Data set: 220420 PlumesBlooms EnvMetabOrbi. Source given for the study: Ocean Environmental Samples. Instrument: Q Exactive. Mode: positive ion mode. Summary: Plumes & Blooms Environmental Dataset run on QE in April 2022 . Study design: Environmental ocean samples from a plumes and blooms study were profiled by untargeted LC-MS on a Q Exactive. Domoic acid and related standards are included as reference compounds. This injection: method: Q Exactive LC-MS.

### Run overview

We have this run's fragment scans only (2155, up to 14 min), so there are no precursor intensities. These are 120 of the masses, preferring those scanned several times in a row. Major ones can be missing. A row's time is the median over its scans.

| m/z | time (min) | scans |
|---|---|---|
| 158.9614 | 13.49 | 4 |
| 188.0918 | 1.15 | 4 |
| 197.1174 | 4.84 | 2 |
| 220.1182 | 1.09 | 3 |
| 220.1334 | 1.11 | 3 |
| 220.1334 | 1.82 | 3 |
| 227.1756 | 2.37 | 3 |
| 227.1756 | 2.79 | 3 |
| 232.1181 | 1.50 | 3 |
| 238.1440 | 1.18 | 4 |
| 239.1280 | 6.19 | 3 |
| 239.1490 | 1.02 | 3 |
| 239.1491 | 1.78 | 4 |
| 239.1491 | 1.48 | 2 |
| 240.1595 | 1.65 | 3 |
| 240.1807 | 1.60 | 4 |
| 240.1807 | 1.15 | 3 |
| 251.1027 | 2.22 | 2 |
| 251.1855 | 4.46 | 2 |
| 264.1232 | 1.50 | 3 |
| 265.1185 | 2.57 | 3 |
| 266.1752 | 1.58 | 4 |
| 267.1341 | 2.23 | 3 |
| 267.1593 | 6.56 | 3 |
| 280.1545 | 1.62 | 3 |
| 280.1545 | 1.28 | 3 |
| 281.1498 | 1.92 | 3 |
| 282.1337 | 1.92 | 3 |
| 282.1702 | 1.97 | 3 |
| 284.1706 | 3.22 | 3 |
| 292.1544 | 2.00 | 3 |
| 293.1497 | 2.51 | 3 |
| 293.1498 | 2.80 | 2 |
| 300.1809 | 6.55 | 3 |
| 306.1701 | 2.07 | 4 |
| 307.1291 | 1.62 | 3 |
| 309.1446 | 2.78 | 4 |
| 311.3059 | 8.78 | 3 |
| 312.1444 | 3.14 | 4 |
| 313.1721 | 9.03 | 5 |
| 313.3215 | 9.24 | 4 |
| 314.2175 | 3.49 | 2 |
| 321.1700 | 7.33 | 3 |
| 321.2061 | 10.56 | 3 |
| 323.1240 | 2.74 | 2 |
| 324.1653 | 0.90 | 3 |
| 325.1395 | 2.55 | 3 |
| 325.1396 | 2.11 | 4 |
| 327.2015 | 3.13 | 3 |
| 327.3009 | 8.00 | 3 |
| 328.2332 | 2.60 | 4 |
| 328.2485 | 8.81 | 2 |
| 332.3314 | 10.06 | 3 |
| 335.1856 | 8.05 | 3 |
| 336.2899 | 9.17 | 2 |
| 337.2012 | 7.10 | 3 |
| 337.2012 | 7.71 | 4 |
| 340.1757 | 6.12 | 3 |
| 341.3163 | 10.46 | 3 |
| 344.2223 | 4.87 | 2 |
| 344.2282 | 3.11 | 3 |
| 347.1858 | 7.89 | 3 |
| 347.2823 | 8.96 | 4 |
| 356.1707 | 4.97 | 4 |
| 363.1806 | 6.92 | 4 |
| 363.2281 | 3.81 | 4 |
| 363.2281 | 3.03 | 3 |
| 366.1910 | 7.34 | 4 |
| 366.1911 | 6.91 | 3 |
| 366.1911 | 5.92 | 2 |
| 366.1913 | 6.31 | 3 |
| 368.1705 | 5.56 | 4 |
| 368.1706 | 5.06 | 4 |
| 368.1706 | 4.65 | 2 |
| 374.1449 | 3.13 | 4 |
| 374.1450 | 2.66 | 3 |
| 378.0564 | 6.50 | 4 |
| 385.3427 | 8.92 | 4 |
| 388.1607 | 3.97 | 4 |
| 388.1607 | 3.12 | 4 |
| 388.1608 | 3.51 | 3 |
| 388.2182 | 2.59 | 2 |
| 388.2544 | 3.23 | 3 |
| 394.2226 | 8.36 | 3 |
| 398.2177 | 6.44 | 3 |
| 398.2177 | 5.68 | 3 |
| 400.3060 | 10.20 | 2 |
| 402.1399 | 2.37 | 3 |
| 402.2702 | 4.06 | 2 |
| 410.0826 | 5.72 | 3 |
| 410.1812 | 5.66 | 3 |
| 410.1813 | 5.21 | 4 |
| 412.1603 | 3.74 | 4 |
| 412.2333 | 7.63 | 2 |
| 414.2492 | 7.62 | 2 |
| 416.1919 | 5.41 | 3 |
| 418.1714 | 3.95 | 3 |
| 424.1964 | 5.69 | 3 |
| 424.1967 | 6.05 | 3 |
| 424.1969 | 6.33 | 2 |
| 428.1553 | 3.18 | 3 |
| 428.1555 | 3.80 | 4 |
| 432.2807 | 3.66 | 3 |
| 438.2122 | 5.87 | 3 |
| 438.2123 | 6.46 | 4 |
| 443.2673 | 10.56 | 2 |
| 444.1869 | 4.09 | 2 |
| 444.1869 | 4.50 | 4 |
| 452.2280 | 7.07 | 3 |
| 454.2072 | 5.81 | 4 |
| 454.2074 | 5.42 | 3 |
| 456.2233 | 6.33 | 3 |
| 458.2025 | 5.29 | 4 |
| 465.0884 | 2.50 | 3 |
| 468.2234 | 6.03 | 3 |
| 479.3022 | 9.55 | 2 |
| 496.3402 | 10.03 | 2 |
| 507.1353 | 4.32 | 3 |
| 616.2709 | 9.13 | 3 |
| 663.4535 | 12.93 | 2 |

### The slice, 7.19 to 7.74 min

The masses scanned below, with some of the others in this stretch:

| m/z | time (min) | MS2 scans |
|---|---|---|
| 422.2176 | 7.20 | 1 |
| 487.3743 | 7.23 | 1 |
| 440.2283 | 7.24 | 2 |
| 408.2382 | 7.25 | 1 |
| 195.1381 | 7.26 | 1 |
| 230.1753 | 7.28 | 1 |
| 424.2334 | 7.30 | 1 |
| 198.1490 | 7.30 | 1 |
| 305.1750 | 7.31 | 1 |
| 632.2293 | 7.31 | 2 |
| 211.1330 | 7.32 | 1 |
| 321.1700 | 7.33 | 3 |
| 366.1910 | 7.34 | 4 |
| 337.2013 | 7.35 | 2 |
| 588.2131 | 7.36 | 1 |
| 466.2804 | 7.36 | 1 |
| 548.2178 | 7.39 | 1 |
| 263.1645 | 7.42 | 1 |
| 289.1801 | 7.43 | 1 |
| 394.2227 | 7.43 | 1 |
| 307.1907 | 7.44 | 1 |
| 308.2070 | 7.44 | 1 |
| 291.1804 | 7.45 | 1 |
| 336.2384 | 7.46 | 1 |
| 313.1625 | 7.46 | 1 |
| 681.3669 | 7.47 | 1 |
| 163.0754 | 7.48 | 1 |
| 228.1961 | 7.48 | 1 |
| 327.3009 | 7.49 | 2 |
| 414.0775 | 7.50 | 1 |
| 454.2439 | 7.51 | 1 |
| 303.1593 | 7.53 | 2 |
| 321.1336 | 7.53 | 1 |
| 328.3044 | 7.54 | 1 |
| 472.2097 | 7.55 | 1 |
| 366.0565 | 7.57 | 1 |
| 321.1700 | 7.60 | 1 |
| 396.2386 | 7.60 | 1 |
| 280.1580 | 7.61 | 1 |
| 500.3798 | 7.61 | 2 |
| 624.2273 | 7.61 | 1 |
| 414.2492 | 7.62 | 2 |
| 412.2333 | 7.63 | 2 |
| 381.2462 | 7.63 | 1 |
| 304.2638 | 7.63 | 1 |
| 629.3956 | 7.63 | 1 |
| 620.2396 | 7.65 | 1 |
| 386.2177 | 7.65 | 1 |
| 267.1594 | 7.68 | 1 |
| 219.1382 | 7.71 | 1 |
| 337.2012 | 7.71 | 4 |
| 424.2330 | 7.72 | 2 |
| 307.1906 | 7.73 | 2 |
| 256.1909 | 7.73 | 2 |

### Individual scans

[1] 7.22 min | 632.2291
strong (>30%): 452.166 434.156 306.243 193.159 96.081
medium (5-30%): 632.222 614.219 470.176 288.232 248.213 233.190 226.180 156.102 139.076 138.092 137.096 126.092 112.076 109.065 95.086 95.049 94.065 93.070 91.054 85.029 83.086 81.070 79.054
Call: Mass differences fit H2O to 614.219, C6H10O5 to 470.176, C6H12O6 to 452.166. Candidate ion formulas, none certain: C38H34NO8+, score 0.54. Under C38H34NO8+: fragments: 614.219 C38H32NO7+, 470.176 C32H24NO3+, 452.166 C32H22NO2+, 434.156 C32H20NO+, 193.159 C13H21O+, 156.102 C8H14NO2+, 139.076 C8H11O2+, 138.092 C8H12NO+, 137.096 C9H13O+, 126.092 C7H12NO+, 112.076 C6H10NO+, 109.065 C7H9O+, 96.081 C6H10N+, 95.086 C7H11+, 95.049 C6H7O+, 94.065 C6H8N+, 93.070 C7H9+, 91.054 C7H7+, 85.029 C4H5O2+, 83.086 C6H11+, 81.070 C6H9+, 79.054 C6H7+. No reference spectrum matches.

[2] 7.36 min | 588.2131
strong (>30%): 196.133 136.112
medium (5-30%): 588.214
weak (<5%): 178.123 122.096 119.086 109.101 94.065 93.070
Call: Candidate ion formulas, none certain: C22H38NO17+, score 0.73. Under C22H38NO17+: fragments: 196.133 C11H18NO2+, 136.112 C9H14N+, 122.096 C8H12N+. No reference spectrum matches.

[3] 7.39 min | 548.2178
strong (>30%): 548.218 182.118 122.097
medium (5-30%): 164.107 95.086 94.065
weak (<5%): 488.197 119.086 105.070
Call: Candidate ion formulas, none certain: C24H40NO9P2+, score 0.51; C20H38NO16+, score 0.36. Under C24H40NO9P2+: fragment formulas: 488.197 C22H36NO7P2+, 182.118 C10H16NO2+, 164.107 C10H14NO+, 122.097 C8H12N+, 95.086 C7H11+, 94.065 C6H8N+. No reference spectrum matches.

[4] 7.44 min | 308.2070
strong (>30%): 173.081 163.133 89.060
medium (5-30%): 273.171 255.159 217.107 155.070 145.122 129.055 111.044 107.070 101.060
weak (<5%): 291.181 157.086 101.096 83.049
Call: The ion is C14H30NO6+. Estimated probability 1.00.
Fragment ions:
  89.060 = C4H9O2+
  101.060 = C5H9O2+
  101.096 = C6H13O+
  107.070 = C4H11O3+
  111.044 = C6H7O2+
  129.055 = C6H9O3+
  145.122 = C8H17O2+
  155.070 = C8H11O3+
  157.086 = C8H13O3+
  163.133 = C8H19O3+
  255.159 = C14H23O4+ (2 H2O + NH3 lost)

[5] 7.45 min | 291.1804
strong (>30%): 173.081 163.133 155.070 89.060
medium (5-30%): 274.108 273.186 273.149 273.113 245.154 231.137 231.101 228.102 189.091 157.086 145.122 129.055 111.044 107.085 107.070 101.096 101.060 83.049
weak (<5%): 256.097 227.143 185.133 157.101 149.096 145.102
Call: Tentatively 6-[2-(2-butoxyethoxy)ethoxy]-6-oxohexanoic acid, CCCCOCCOCCOC(=O)CCCCC(=O)O or a related isomer (C14H26O6, [M+H]+). Estimated probability 0.50.
Fragment ions:
  83.049 = C5H7O+
  89.060 = C4H9O2+
  101.060 = C5H9O2+
  101.096 = C6H13O+
  107.070 = C4H11O3+
  107.085 = C8H11+
  111.044 = C6H7O2+
  129.055 = C6H9O3+
  145.102 = C11H13+
  145.122 = C8H17O2+
  149.096 = C10H13O+
  155.070 = C8H11O3+
  157.086 = C8H13O3+
  157.101 = C12H13+
  163.133 = C8H19O3+
  173.081 = C8H13O4+
  189.091 = C12H13O2+
Ranked candidates for C14H26O6 [M+H]+:
  6-[2-(2-butoxyethoxy)ethoxy]-6-oxohexanoic acid, CCCCOCCOCCOC(=O)CCCCC(=O)O: 20%
  something else: 80%

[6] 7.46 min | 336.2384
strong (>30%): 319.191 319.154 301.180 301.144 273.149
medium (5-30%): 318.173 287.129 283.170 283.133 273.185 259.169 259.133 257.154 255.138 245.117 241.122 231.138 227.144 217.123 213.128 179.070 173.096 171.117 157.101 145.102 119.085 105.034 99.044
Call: By mass alone: 119.085 C9H11+, 99.044 C5H7O2+. Formula: undetermined. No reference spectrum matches.

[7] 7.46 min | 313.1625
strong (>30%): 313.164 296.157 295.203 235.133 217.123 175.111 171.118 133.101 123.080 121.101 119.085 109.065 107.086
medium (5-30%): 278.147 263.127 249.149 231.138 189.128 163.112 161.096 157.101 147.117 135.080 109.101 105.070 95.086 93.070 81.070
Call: Comes out with scan 5, and the two masses fit one molecule, C14H26O6, as [M+H]+ there and [M+Na]+ here. That would make the ion C14H26NaO6+.
Fragment ions:
  81.070 = C6H9+
  93.070 = C7H9+
  95.086 = C7H11+
  105.070 = C8H9+
  107.086 = C8H11+
  109.065 = C7H9O+
  109.101 = C8H13+
  119.085 = C9H11+
  121.101 = C9H13+
  123.080 = C8H11O+
  133.101 = C10H13+
  135.080 = C9H11O+
  147.117 = C11H15+
  157.101 = C12H13+
  161.096 = C11H13O+
  163.112 = C11H15O+
  171.118 = C13H15+
  175.111 = C12H15O+
  189.128 = C13H17O+
  217.123 = C14H17O2+
  235.133 = C14H19O3+
  313.164 = C14H26NaO6+ precursor

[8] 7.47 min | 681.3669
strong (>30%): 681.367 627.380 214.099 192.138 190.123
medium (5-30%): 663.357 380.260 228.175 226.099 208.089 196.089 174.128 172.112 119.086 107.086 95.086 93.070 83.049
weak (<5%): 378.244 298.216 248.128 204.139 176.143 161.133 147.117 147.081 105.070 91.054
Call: Mass differences fit H2O to 663.357. By mass alone: 174.128 C12H16N+, 172.112 C12H14N+, 119.086 C9H11+, 107.086 C8H11+, 95.086 C7H11+, 93.070 C7H9+, 83.049 C5H7O+. Candidate ion formulas, none certain: C39H54ClN2O6+, score 0.12. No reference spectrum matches.

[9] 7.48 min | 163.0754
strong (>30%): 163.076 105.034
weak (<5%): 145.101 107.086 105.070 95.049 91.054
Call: The ion is C10H11O2+. Estimated probability 1.00.
Fragment ions:
  105.034 = C7H5O+ (C3H6O lost)
  163.076 = C10H11O2+ precursor

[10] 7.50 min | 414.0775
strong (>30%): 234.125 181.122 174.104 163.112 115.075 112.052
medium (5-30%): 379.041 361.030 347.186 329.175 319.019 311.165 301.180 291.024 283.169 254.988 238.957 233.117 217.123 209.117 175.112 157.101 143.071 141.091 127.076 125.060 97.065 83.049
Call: Mass differences fit H2O + NH3 to 379.041. By mass alone: 163.112 C11H15O+, 157.101 C12H13+, 143.071 C7H11O3+, 141.091 C8H13O2+, 127.076 C7H11O2+, 125.060 C7H9O2+, 115.075 C6H11O2+, 97.065 C6H9O+, 83.049 C5H7O+. Candidate ion formulas, none certain: C11H22NNaO12P+, score 0.11; C18H21ClNO6S+, score 0.08. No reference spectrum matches.

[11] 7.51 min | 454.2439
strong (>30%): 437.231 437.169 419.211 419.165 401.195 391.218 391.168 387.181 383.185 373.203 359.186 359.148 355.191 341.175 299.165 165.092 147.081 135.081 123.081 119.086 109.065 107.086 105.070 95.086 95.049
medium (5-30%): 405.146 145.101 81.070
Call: Ion C23H36NO8+, likely [M+NH4]+ of C23H32O8; structure open. Estimated probability 0.95.
Fragment ions:
  81.070 = C6H9+
  95.049 = C6H7O+
  95.086 = C7H11+
  105.070 = C8H9+
  107.086 = C8H11+
  109.065 = C7H9O+
  119.086 = C9H11+
  123.081 = C8H11O+
  135.081 = C9H11O+
  145.101 = C11H13+
  147.081 = C10H11O+
  165.092 = C10H13O2+
  341.175 = C21H25O4+
  355.191 = C22H27O4+
  359.148 = C20H23O6+
  359.186 = C21H27O5+
  383.185 = C23H27O5+
  387.181 = C22H27O6+

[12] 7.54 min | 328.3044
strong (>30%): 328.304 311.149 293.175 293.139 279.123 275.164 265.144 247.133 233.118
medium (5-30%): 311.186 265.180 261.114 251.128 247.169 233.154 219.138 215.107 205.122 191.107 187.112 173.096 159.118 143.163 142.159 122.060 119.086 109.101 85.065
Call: Best ion formula, uncertain: C19H39N2O2+. What was isolated is the M+1 isotope of that ion.

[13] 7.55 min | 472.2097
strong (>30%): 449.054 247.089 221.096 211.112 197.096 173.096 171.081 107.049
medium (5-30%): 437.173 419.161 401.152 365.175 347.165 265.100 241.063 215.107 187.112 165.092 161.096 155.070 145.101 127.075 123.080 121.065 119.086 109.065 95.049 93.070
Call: Best ion formula, uncertain: C23H35ClNO7+. Estimated probability 0.65.
Fragment ions:
  93.070 = C7H9+
  95.049 = C6H7O+
  107.049 = C7H7O+
  109.065 = C7H9O+
  119.086 = C9H11+
  121.065 = C8H9O+
  123.080 = C8H11O+
  127.075 = C7H11O2+
  145.101 = C11H13+
  155.070 = C8H11O3+
  161.096 = C11H13O+
  165.092 = C10H13O2+
  171.081 = C12H11O+
  173.096 = C12H13O+
  187.112 = C13H15O+
  197.096 = C14H13O+
  211.112 = C15H15O+
  215.107 = C14H15O2+
  221.096 = C16H13O+
  241.063 = C12H14ClO3+
  247.089 = C15H16ClO+
  265.100 = C15H18ClO2+
  347.165 = C20H26ClNO2+•
  365.175 = C20H28ClNO3+•
  401.152 = C23H26ClO4+
  419.161 = C23H28ClO5+ (2 H2O + NH3 lost)
  437.173 = C23H30ClO6+ (H2O + NH3 lost)

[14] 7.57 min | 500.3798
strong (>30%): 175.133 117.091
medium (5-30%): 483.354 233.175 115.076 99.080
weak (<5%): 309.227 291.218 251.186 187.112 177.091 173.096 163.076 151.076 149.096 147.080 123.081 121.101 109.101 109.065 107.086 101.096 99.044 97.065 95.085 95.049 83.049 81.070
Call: Likely PPG (8), CC(O)COC(C)COC(C)COC(C)COC(C)COC(C)COC(C)COC(C)CO (C24H50O9, [M+NH4]+). Estimated probability 0.74. Class: Organooxygen compounds.
Fragment ions:
  97.065 = C6H9O+
  99.080 = C6H11O+
  115.076 = C6H11O2+
  117.091 = C6H13O2+
  175.133 = C9H19O3+
  233.175 = C12H25O4+
  483.354 = C24H51O9+ (NH3 lost)
Ranked candidates for C24H50O9 [M+NH4]+:
  PPG (8), CC(O)COC(C)COC(C)COC(C)COC(C)COC(C)COC(C)COC(C)CO: 74%
  OCCCOCCCOCCCOCCCOCCCOCCCOCCCOCCCO: 5%
  CC(O)COC(C)COC(C)COC(C)COCC(C)OCC(C)OCC(C)OCC(C)O: 4%
  something else: 17%

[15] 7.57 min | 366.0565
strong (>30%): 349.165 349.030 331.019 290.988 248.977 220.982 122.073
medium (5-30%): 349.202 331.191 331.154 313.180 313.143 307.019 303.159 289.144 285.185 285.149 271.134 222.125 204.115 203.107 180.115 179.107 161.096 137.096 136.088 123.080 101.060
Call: Mass differences fit NH3 to 349.030, H2O + NH3 to 331.019. By mass alone: 137.096 C9H13O+, 123.080 C8H11O+, 101.060 C5H9O2+. Candidate ion formulas, none certain: C17H17ClNO4S+, score 0.30; C10H18NNaO10P+, score 0.23. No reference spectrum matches.

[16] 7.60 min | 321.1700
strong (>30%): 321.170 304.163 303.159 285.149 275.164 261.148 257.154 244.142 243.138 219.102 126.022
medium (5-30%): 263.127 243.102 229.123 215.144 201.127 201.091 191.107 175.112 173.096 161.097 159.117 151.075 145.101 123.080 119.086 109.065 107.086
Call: Ion C18H25O5+, likely [M+H]+ of C18H24O5; structure open. Estimated probability 0.85.
Fragment ions:
  107.086 = C8H11+
  109.065 = C7H9O+
  119.086 = C9H11+
  123.080 = C8H11O+
  145.101 = C11H13+
  151.075 = C9H11O2+
  159.117 = C12H15+
  161.097 = C11H13O+
  173.096 = C12H13O+
  175.112 = C12H15O+
  191.107 = C12H15O2+
  201.091 = C13H13O2+
  201.127 = C14H17O+
  215.144 = C15H19O+
  219.102 = C13H15O3+
  229.123 = C15H17O2+ (C3H8O3 lost)
  243.102 = C15H15O3+
  243.138 = C16H19O2+ (C2H6O3 lost)
  257.154 = C17H21O2+ (CH2O2 + H2O lost)
  261.148 = C16H21O3+ (C2H4O2 lost)
  263.127 = C15H19O4+ (C3H6O lost)
  275.164 = C17H23O3+ (CH2O2 lost)
  285.149 = C18H21O3+ (2 H2O lost)
  303.159 = C18H23O4+ (H2O lost)
  321.170 = C18H25O5+ precursor

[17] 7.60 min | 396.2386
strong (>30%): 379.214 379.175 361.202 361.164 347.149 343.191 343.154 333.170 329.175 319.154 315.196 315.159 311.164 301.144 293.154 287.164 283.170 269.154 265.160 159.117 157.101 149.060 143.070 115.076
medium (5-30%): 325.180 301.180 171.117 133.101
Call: Ion C21H34NO6+, likely [M+NH4]+ of C21H30O6; structure open. Estimated probability 0.97.
Fragment ions:
  115.076 = C6H11O2+
  133.101 = C10H13+
  143.070 = C7H11O3+
  149.060 = C9H9O2+
  157.101 = C12H13+
  159.117 = C12H15+
  171.117 = C13H15+
  265.160 = C19H21O+
  269.154 = C18H21O2+
  283.170 = C19H23O2+
  287.164 = C18H23O3+
  293.154 = C20H21O2+
  301.144 = C18H21O4+
  301.180 = C19H25O3+
  311.164 = C20H23O3+
  315.159 = C19H23O4+
  315.196 = C20H27O3+
  319.154 = C18H23O5+
  325.180 = C21H25O3+
  329.175 = C20H25O4+
  333.170 = C19H25O5+
  343.191 = C21H27O4+ (2 H2O + NH3 lost)
  361.202 = C21H29O5+ (H2O + NH3 lost)

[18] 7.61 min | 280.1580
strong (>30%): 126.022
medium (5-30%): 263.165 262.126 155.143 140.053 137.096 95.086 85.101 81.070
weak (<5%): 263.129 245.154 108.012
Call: Formula C12H25NO4S, ion [M+H]+. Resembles Tau-C10:0 (CCCCCCCCCC(=O)NCCS(=O)(=O)O) but not peak for peak; possibly an isomer.
Fragment ions:
  81.070 = C6H9+
  85.101 = C6H13+
  95.086 = C7H11+
  108.012 = C2H6NO2S+
  126.022 = C2H8NO3S+
  155.143 = C10H19O+

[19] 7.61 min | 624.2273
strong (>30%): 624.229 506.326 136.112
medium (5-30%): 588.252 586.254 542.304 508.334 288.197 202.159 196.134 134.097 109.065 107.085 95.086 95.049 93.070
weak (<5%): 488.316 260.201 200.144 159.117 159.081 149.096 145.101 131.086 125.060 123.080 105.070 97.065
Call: Mass differences fit HCl to 588.252. By mass alone: 159.117 C12H15+, 149.096 C10H13O+, 145.101 C11H13+, 136.112 C9H14N+, 134.097 C9H12N+, 131.086 C10H11+, 125.060 C7H9O2+, 123.080 C8H11O+, 109.065 C7H9O+, 107.085 C8H11+, 105.070 C8H9+, 97.065 C6H9O+, 95.086 C7H11+, 95.049 C6H7O+, 93.070 C7H9+. Formula: undetermined. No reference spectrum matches.

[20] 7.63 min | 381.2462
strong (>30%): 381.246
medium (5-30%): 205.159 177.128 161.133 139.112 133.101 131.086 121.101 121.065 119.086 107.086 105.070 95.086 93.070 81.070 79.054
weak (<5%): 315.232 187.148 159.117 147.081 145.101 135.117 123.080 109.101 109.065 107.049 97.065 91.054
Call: Candidate ion formulas, none certain: C22H37O3S+, score 0.53. Under C22H37O3S+: assigned ions: 315.232 C21H31O2+, 205.159 C14H21O+, 187.148 C14H19+, 177.128 C12H17O+, 161.133 C12H17+, 159.117 C12H15+, 147.081 C10H11O+, 145.101 C11H13+, 139.112 C9H15O+, 135.117 C10H15+, 133.101 C10H13+, 131.086 C10H11+, 123.080 C8H11O+, 121.101 C9H13+, 121.065 C8H9O+, 119.086 C9H11+, 109.101 C8H13+, 109.065 C7H9O+, 107.086 C8H11+, 107.049 C7H7O+, 105.070 C8H9+, 97.065 C6H9O+, 95.086 C7H11+, 93.070 C7H9+, 91.054 C7H7+, 81.070 C6H9+, 79.054 C6H7+. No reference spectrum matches.

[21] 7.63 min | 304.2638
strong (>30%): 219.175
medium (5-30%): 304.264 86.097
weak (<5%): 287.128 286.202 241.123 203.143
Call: Ion C20H34NO+, likely [M+H]+ of C20H33NO; structure open. Estimated probability 0.96.
Fragment ions:
  86.097 = C5H12N+
  219.175 = C15H23O+ (C5H11N lost)
  304.264 = C20H34NO+ precursor
Ranked candidates for C20H33NO [M+H]+:
  2,6-ditert-butyl-4-(piperidin-1-ylmethyl)phenol, CC(C)(C)c1cc(CN2CCCCC2)cc(C(C)(C)C)c1O: 39%
  2,6-ditert-butyl-4-[(cyclopentylamino)methyl]phenol, CC(C)(C)c1cc(CNC2CCCC2)cc(C(C)(C)C)c1O: 4%
  something else: 57%

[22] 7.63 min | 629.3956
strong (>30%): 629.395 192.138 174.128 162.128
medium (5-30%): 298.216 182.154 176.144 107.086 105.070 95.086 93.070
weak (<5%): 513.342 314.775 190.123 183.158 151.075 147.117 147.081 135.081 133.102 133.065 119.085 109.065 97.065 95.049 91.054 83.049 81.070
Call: By mass alone: 174.128 C12H16N+, 162.128 C11H16N+, 147.117 C11H15+, 107.086 C8H11+, 105.070 C8H9+, 95.086 C7H11+, 93.070 C7H9+, 91.054 C7H7+. Candidate ion formulas, none certain: C39H53N2O5+, score 0.38. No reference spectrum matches.

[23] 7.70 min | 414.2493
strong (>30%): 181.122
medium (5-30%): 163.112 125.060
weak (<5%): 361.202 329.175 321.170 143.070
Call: Ion C21H36NO7+, likely [M+NH4]+ of C21H32O7; structure open. Estimated probability 0.76.
Fragment ions:
  125.060 = C7H9O2+
  163.112 = C11H15O+
  181.122 = C11H17O2+

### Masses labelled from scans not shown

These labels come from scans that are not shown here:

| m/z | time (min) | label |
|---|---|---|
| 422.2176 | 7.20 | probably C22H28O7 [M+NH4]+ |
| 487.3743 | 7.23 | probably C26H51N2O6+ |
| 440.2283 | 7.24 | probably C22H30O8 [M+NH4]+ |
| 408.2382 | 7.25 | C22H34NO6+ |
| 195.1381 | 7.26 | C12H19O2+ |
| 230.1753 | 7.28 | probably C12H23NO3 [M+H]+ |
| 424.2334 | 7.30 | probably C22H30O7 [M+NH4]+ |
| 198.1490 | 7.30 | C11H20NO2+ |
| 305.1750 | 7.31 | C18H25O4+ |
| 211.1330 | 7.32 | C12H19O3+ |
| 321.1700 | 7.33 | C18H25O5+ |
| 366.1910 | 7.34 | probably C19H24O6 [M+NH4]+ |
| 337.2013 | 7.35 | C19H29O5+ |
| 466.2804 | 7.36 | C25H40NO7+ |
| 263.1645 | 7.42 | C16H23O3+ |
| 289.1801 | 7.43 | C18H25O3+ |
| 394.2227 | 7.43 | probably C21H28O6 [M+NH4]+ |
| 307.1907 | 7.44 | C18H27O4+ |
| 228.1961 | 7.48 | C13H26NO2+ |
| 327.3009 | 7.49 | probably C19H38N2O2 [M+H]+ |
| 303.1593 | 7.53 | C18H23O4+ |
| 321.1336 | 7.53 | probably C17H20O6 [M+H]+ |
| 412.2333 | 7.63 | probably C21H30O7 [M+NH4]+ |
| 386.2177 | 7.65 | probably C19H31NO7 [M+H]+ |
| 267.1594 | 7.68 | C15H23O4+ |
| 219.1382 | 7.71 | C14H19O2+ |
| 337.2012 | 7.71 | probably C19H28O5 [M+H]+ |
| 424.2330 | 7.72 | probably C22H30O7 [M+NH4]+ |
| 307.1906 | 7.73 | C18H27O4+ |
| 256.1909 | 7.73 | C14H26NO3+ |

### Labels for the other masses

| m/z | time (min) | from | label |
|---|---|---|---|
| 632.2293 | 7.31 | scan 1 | unknown |
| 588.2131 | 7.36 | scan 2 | unknown |
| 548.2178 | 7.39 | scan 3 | unknown |
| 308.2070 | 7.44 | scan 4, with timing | probably [M+NH4]+ of the molecule that gives 291.1804 (C14H26O6), usually a lab contaminant |
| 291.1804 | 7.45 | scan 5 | tentatively 6-[2-(2-butoxyethoxy)ethoxy]-6-oxohexanoic acid or an isomer, C14H26O6 [M+H]+, usually a lab contaminant |
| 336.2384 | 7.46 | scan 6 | unknown |
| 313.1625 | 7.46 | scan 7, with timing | probably [M+Na]+ of the molecule that gives 291.1804 (C14H26O6), usually a lab contaminant |
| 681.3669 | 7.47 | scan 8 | unknown |
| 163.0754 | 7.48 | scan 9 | C10H11O2+ |
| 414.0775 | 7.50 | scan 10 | unknown |
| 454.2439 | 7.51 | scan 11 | probably C23H32O8 [M+NH4]+ |
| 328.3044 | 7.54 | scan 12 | perhaps an isotope peak of C19H39N2O2+ |
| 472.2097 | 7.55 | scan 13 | tentatively C23H35ClNO7+ |
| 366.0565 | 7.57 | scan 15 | unknown |
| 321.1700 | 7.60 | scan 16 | probably C18H24O5 [M+H]+ |
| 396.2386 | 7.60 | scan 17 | probably C21H30O6 [M+NH4]+ |
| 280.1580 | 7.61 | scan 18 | tentatively Tau-C10:0 or an isomer, C12H25NO4S [M+H]+ |
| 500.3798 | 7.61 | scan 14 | likely PPG (8), C24H50O9 [M+NH4]+, usually a lab contaminant |
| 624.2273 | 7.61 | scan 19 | unknown |
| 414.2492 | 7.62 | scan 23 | probably C21H32O7 [M+NH4]+ |
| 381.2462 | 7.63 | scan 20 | unknown |
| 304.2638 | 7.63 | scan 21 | probably C20H33NO [M+H]+ |
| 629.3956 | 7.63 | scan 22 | unknown |
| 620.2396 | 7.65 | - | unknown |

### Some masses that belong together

- At 7.45 min, 3 masses probably come from one molecule, tentatively 6-[2-(2-butoxyethoxy)ethoxy]-6-oxohexanoic acid or an isomer (C14H26O6), usually a lab contaminant: 291.1804 [M+H]+, 313.1625 [M+Na]+ and 308.2070 [M+NH4]+.